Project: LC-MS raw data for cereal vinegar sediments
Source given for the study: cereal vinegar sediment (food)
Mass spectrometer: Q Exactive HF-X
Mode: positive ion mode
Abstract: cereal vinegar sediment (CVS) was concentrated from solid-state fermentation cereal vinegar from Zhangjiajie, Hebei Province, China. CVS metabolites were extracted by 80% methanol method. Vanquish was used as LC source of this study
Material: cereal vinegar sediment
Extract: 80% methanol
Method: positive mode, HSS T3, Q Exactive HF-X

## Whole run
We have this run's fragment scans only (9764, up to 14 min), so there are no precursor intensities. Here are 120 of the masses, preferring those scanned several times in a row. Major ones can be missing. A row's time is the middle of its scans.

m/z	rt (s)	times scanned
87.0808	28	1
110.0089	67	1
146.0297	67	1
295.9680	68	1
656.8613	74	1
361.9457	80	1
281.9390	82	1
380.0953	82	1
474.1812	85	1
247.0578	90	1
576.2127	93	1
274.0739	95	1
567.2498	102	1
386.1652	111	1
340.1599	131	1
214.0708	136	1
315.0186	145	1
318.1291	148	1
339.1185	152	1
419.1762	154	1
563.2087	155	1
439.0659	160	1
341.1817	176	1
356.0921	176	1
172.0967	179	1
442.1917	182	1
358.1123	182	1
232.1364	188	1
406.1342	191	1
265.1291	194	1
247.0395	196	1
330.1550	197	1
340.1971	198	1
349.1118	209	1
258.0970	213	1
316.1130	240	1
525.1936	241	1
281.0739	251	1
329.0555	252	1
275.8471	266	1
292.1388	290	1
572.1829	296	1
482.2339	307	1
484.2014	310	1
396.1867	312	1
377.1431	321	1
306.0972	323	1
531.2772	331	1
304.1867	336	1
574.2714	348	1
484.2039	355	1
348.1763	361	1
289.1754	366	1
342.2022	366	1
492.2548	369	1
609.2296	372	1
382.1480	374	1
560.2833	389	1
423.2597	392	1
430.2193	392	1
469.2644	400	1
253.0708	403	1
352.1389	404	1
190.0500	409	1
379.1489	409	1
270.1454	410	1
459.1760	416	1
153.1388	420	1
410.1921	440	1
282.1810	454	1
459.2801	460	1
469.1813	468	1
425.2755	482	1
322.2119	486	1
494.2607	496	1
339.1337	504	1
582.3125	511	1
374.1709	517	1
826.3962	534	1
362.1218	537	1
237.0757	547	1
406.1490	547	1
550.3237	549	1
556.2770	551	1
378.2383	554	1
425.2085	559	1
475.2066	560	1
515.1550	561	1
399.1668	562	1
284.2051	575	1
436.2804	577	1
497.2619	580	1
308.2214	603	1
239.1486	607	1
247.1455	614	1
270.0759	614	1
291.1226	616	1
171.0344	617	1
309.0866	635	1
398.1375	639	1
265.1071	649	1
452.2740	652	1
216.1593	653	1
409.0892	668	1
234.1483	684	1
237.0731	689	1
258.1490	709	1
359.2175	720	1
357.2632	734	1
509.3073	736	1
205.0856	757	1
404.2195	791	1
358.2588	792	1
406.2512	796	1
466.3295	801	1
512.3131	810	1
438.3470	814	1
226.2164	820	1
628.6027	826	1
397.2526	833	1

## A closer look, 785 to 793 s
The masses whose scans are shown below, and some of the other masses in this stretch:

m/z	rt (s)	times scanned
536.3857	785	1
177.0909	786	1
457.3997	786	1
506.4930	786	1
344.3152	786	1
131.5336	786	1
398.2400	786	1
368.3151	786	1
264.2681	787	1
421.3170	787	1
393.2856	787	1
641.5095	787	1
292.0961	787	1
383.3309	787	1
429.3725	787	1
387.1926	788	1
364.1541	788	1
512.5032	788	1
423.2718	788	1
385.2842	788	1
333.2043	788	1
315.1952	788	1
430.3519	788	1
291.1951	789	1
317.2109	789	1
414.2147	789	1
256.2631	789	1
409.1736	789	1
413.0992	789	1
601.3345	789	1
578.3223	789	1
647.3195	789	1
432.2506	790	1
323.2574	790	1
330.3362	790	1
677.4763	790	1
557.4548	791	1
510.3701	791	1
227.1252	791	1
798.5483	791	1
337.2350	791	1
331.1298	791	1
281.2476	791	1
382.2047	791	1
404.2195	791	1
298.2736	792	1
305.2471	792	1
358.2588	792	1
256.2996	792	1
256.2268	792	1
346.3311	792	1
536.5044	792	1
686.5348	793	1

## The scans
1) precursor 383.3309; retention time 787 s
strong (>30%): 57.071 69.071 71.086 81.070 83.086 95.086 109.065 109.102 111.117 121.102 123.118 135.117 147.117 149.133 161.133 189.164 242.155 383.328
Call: Ion formula C27H43O+; adduct and structure open. Class: Steroids and steroid derivatives.
Fragment ions: 57.071 C4H9+; 69.071 C5H9+; 71.086 C5H11+; 81.070 C6H9+; 83.086 C6H11+; 95.086 C7H11+; 109.065 C7H9O+; 109.102 C8H13+; 111.117 C8H15+; 121.102 C9H13+; 123.118 C9H15+; 135.117 C10H15+; 147.117 C11H15+; 149.133 C11H17+; 161.133 C12H17+; 189.164 C14H21+; 383.328 C27H43O+ precursor
Ranked candidates for C27H46O3 [M+H-2H2O]+: 0.06 Dihydroxycholesterol, CC(CCCC(C)C1CCC2C3CC=C4CC(O)CCC4(C)C3CCC12C)C(O)O; 0.04 CC(CCCC(C)C1CCC2C3CC=C4CC(O)CCC4(C)C3CCC12C)COO; 0.90 other

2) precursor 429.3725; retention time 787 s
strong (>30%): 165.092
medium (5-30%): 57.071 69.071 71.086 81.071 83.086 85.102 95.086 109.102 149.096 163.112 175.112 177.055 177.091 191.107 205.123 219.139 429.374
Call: Ion formula C29H49O2+; adduct and structure open. Class: Prenol lipids.
Fragment ions: 57.071 C4H9+; 69.071 C5H9+; 71.086 C5H11+; 81.071 C6H9+; 83.086 C6H11+; 85.102 C6H13+; 95.086 C7H11+; 109.102 C8H13+; 149.096 C10H13O+; 163.112 C11H15O+; 165.092 C10H13O2+; 175.112 C12H15O+; 177.091 C11H13O2+; 191.107 C12H15O2+; 205.123 C13H17O2+; 219.139 C14H19O2+; 429.374 C29H49O2+ precursor
Ranked candidates: 0.12 Cc1c(C)c2c(c(C)c1O)C=CC(C)(CCCC(C)CCCC(C)CCCC(C)C)O2 as [M+H]+; 0.09 Tocopherylquinone, CC1=C(C)C(=O)C(CCC(C)(O)CCCC(C)CCCC(C)CCCC(C)C)=C(C)C1=O as [M+H-H2O]+; 0.04 Cc1c(C)c2c(c(C)c1O)CCC(C)(CCCC(C)CCCC(C)CCCC(C)(C)O)O2 as [M+H-H2O]+; 0.03 13-hydroxy-alpha-tocopherol, Cc1c(C)c2c(c(C)c1O)CCC(C)(CCCC(C)CCCC(C)CCCC(C)CO)O2 as [M+H-H2O]+; 0.72 other

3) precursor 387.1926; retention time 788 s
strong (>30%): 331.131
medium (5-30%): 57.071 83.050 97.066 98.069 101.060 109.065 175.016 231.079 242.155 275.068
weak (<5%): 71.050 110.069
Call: Ion formula probably C21H27N2O5+.
Fragment ions: 57.071 C4H9+; 71.050 C4H7O+; 83.050 C5H7O+; 97.066 C6H9O+; 101.060 C5H9O2+; 109.065 C7H9O+; 242.155 C16H20NO+; 275.068 C13H11N2O5+; 331.131 C17H19N2O5+

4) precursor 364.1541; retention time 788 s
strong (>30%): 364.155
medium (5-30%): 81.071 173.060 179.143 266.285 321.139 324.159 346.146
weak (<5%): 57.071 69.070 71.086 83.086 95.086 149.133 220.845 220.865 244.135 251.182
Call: Mass differences fit H2O to 346.146. By mass alone: 149.133 C11H17+, 95.086 C7H11+, 83.086 C6H11+, 81.071 C6H9+, 71.086 C5H11+, 69.070 C5H9+, 57.071 C4H9+. Formula: undetermined. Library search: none.

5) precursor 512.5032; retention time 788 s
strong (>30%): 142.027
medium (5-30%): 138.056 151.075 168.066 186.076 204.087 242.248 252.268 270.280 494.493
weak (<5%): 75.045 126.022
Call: Ion formula C32H66NO3+; adduct and structure open. Some main peaks are unassigned, so the spectrum may be mixed.

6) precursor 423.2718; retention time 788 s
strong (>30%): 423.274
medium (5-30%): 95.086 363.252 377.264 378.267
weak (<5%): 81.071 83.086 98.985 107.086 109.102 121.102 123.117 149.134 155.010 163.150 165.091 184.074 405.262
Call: Ion formula probably C22H40NaO6+.
Fragment ions: 81.071 C6H9+; 83.086 C6H11+; 95.086 C7H11+; 107.086 C8H11+; 109.102 C8H13+; 121.102 C9H13+; 123.117 C9H15+; 149.134 C11H17+; 163.150 C12H19+; 165.091 C10H13O2+; 363.252 C20H36NaO4+; 405.262 C22H38NaO5+; 423.274 C22H40NaO6+ precursor

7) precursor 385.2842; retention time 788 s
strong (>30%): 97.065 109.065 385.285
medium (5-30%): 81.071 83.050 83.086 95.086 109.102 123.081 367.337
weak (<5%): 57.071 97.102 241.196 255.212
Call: By mass alone: 123.081 C8H11O+, 109.102 C8H13+, 109.065 C7H9O+, 97.065 C6H9O+, 95.086 C7H11+, 83.086 C6H11+, 83.050 C5H7O+, 81.071 C6H9+. Formula: undetermined. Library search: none.

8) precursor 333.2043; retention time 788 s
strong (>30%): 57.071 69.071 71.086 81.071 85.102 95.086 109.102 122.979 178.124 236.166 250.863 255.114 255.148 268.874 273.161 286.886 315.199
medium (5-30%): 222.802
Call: By mass alone: 109.102 C8H13+, 95.086 C7H11+, 85.102 C6H13+, 81.071 C6H9+, 71.086 C5H11+, 69.071 C5H9+, 57.071 C4H9+. Formula: undetermined. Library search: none.

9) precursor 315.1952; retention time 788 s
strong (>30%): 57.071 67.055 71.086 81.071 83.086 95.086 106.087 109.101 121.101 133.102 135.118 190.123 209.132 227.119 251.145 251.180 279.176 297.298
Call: Mass differences fit 2 H2O to 279.176, CH2O2 + H2O to 251.180. By mass alone: 135.118 C10H15+, 133.102 C10H13+, 121.101 C9H13+, 109.101 C8H13+, 106.087 C4H12NO2+, 95.086 C7H11+, 83.086 C6H11+, 81.071 C6H9+, 71.086 C5H11+, 67.055 C5H7+, 57.071 C4H9+. Formula: undetermined. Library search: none.

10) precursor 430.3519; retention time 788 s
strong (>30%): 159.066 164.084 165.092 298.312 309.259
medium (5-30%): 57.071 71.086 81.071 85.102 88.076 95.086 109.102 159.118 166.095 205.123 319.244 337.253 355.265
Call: Mass differences fit C5H8O4 to 298.312. Formula candidates: C24H48NO5+ 0.59. If C24H48NO5+: fragments: 298.312 C19H40NO+, 205.123 C13H17O2+, 165.092 C10H13O2+, 159.118 C12H15+, 159.066 C7H11O4+, 109.102 C8H13+, 95.086 C7H11+, 85.102 C6H13+, 81.071 C6H9+, 71.086 C5H11+, 57.071 C4H9+. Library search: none.

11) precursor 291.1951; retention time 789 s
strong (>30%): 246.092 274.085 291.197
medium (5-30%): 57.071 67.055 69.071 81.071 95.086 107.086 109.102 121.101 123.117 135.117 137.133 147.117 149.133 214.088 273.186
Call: Ion formula C18H27O3+; adduct and structure open.
Fragment ions: 57.071 C4H9+; 67.055 C5H7+; 69.071 C5H9+; 81.071 C6H9+; 95.086 C7H11+; 107.086 C8H11+; 109.102 C8H13+; 121.101 C9H13+; 123.117 C9H15+; 135.117 C10H15+; 137.133 C10H17+; 147.117 C11H15+; 149.133 C11H17+; 273.186 C18H25O2+; 291.197 C18H27O3+ precursor

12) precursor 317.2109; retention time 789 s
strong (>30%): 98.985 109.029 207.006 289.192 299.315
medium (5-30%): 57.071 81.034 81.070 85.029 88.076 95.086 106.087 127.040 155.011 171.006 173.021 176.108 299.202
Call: Ion C20H29O3+, likely [M+H]+ of C20H28O3; structure open.

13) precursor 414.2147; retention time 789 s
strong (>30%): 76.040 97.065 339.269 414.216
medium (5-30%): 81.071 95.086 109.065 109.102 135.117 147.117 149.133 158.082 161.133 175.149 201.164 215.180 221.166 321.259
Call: By mass alone: 161.133 C12H17+, 158.082 C7H12NO3+, 149.133 C11H17+, 147.117 C11H15+, 135.117 C10H15+, 109.102 C8H13+, 109.065 C7H9O+, 97.065 C6H9O+, 95.086 C7H11+, 81.071 C6H9+, 76.040 C2H6NO2+. Formula: undetermined. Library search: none.

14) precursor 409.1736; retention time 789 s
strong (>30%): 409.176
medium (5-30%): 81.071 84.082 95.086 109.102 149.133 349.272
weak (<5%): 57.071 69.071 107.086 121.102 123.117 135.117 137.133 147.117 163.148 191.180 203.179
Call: Ion formula probably C21H26N2NaO5+. Another ion of the same compound would help confirm this.
Fragment ions: 57.071 C4H9+; 69.071 C5H9+; 81.071 C6H9+; 84.082 C5H10N+; 95.086 C7H11+; 107.086 C8H11+; 109.102 C8H13+; 121.102 C9H13+; 123.117 C9H15+; 135.117 C10H15+; 137.133 C10H17+; 147.117 C11H15+; 149.133 C11H17+; 163.148 C12H19+; 191.180 C14H23+; 409.176 C21H26N2NaO5+ precursor

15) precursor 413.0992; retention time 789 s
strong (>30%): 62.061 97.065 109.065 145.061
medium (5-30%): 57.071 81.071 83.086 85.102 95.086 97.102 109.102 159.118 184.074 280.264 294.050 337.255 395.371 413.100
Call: By mass alone: 159.118 C12H15+, 145.061 C5H9N2O3+, 109.102 C8H13+, 109.065 C7H9O+, 97.102 C7H13+, 97.065 C6H9O+, 95.086 C7H11+, 85.102 C6H13+, 83.086 C6H11+, 81.071 C6H9+, 62.061 C2H8NO+, 57.071 C4H9+. Formula: undetermined. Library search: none.

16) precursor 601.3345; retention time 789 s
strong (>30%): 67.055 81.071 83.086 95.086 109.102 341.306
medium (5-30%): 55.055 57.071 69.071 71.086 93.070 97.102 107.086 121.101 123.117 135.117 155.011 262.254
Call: Likely the lipid LPI 18:0 (C27H53O12P, [M+H]+).
Fragment ions: 55.055 C4H7+; 57.071 C4H9+; 67.055 C5H7+; 69.071 C5H9+; 71.086 C5H11+; 81.071 C6H9+; 83.086 C6H11+; 93.070 C7H9+; 95.086 C7H11+; 97.102 C7H13+; 107.086 C8H11+; 109.102 C8H13+; 121.101 C9H13+; 123.117 C9H15+; 135.117 C10H15+; 155.011 C3H8O5P+; 341.306 C21H41O3+

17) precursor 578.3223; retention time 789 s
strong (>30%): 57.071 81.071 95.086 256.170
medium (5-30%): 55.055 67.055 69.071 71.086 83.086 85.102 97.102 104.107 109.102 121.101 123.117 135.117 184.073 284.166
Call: By mass alone: 135.117 C10H15+, 123.117 C9H15+, 121.101 C9H13+, 109.102 C8H13+, 104.107 C5H14NO+, 97.102 C7H13+, 95.086 C7H11+, 85.102 C6H13+, 83.086 C6H11+, 81.071 C6H9+, 71.086 C5H11+, 69.071 C5H9+, 67.055 C5H7+, 55.055 C4H7+. Formula: undetermined. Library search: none.

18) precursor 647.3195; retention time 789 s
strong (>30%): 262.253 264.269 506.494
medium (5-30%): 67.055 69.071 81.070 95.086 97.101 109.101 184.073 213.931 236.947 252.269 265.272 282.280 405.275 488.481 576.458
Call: By mass alone: 109.101 C8H13+, 97.101 C7H13+, 95.086 C7H11+, 81.070 C6H9+, 69.071 C5H9+. Formula: undetermined. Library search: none.

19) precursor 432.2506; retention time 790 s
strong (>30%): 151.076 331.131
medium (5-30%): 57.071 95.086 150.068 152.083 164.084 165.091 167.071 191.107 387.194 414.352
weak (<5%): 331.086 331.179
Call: Mass differences fit C2H7N to 387.194. By mass alone: 95.086 C7H11+, 57.071 C4H9+. Formula candidates: C21H39NO6P+ 0.38. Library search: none.

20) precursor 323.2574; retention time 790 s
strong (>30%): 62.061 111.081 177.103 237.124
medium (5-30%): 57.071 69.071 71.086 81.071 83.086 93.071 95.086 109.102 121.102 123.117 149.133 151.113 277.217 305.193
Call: Ion formula C20H35O3+; adduct and structure open.
Fragment ions: 57.071 C4H9+; 69.071 C5H9+; 71.086 C5H11+; 81.071 C6H9+; 83.086 C6H11+; 93.071 C7H9+; 95.086 C7H11+; 109.102 C8H13+; 111.081 C7H11O+; 121.102 C9H13+; 123.117 C9H15+; 149.133 C11H17+; 151.113 C10H15O+; 277.217 C18H29O2+

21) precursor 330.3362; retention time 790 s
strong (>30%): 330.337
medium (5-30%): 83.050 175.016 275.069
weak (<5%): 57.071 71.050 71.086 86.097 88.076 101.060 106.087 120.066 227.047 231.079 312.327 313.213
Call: Ion formula probably C20H44NO2+. Another ion of the same compound would help confirm this.

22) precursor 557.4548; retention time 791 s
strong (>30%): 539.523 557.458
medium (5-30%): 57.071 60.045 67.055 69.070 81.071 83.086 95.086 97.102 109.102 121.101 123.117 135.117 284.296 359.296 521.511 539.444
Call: By mass alone: 135.117 C10H15+, 109.102 C8H13+, 97.102 C7H13+, 95.086 C7H11+, 83.086 C6H11+, 69.070 C5H9+, 67.055 C5H7+, 60.045 C2H6NO+, 57.071 C4H9+. Formula: undetermined. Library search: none.

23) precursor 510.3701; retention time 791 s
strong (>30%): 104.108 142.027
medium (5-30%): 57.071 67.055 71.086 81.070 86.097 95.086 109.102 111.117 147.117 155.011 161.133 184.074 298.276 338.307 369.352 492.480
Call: Ion formula C29H53NO4P+; adduct and structure open. Class: Steroids and steroid derivatives.
Fragment ions: 57.071 C4H9+; 67.055 C5H7+; 71.086 C5H11+; 81.070 C6H9+; 86.097 C5H12N+; 95.086 C7H11+; 104.108 C5H14NO+; 109.102 C8H13+; 111.117 C8H15+; 142.027 C2H9NO4P+; 147.117 C11H15+; 161.133 C12H17+; 184.074 C5H15NO4P+; 369.352 C27H45+

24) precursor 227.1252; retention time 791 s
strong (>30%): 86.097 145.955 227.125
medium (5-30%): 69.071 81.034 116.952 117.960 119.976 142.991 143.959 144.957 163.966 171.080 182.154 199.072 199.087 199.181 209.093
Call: By mass alone: 69.071 C5H9+. Formula: undetermined. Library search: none.

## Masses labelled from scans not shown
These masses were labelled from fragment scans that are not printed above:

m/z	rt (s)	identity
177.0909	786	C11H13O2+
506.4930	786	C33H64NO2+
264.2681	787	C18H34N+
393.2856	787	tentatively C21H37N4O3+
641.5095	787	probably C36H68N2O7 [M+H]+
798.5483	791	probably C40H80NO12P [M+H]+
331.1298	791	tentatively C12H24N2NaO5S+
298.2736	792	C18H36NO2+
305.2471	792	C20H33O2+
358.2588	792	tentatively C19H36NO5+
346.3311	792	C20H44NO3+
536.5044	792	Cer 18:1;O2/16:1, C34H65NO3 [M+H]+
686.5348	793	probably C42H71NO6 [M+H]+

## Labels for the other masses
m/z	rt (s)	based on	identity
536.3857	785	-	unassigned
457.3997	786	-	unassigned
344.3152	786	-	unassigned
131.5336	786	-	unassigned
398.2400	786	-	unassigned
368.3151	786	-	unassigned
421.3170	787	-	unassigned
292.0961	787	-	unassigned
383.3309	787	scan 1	C27H43O+
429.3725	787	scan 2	C29H49O2+
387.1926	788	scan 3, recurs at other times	tentatively C21H27N2O5+ (perhaps background, or a peak's tail)
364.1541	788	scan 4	unassigned
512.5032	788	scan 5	probably C32H66NO3+ (the spectrum may be mixed)
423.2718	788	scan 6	tentatively C22H40NaO6+
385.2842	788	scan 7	unassigned
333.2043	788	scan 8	unassigned
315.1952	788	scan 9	unassigned
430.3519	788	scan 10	unassigned
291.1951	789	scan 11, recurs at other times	C18H27O3+ (perhaps background, or a peak's tail)
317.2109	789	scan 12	probably C20H28O3 [M+H]+
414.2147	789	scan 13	unassigned
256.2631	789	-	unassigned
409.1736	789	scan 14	tentatively C21H26N2NaO5+
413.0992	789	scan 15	unassigned
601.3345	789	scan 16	likely LPI 18:0, C27H53O12P [M+H]+
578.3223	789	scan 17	unassigned
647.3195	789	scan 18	unassigned
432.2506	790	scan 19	unassigned
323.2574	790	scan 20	C20H35O3+
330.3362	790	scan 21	tentatively C20H44NO2+
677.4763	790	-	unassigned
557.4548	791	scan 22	unassigned
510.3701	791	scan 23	C29H53NO4P+
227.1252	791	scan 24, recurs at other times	unassigned (perhaps background, or a peak's tail)
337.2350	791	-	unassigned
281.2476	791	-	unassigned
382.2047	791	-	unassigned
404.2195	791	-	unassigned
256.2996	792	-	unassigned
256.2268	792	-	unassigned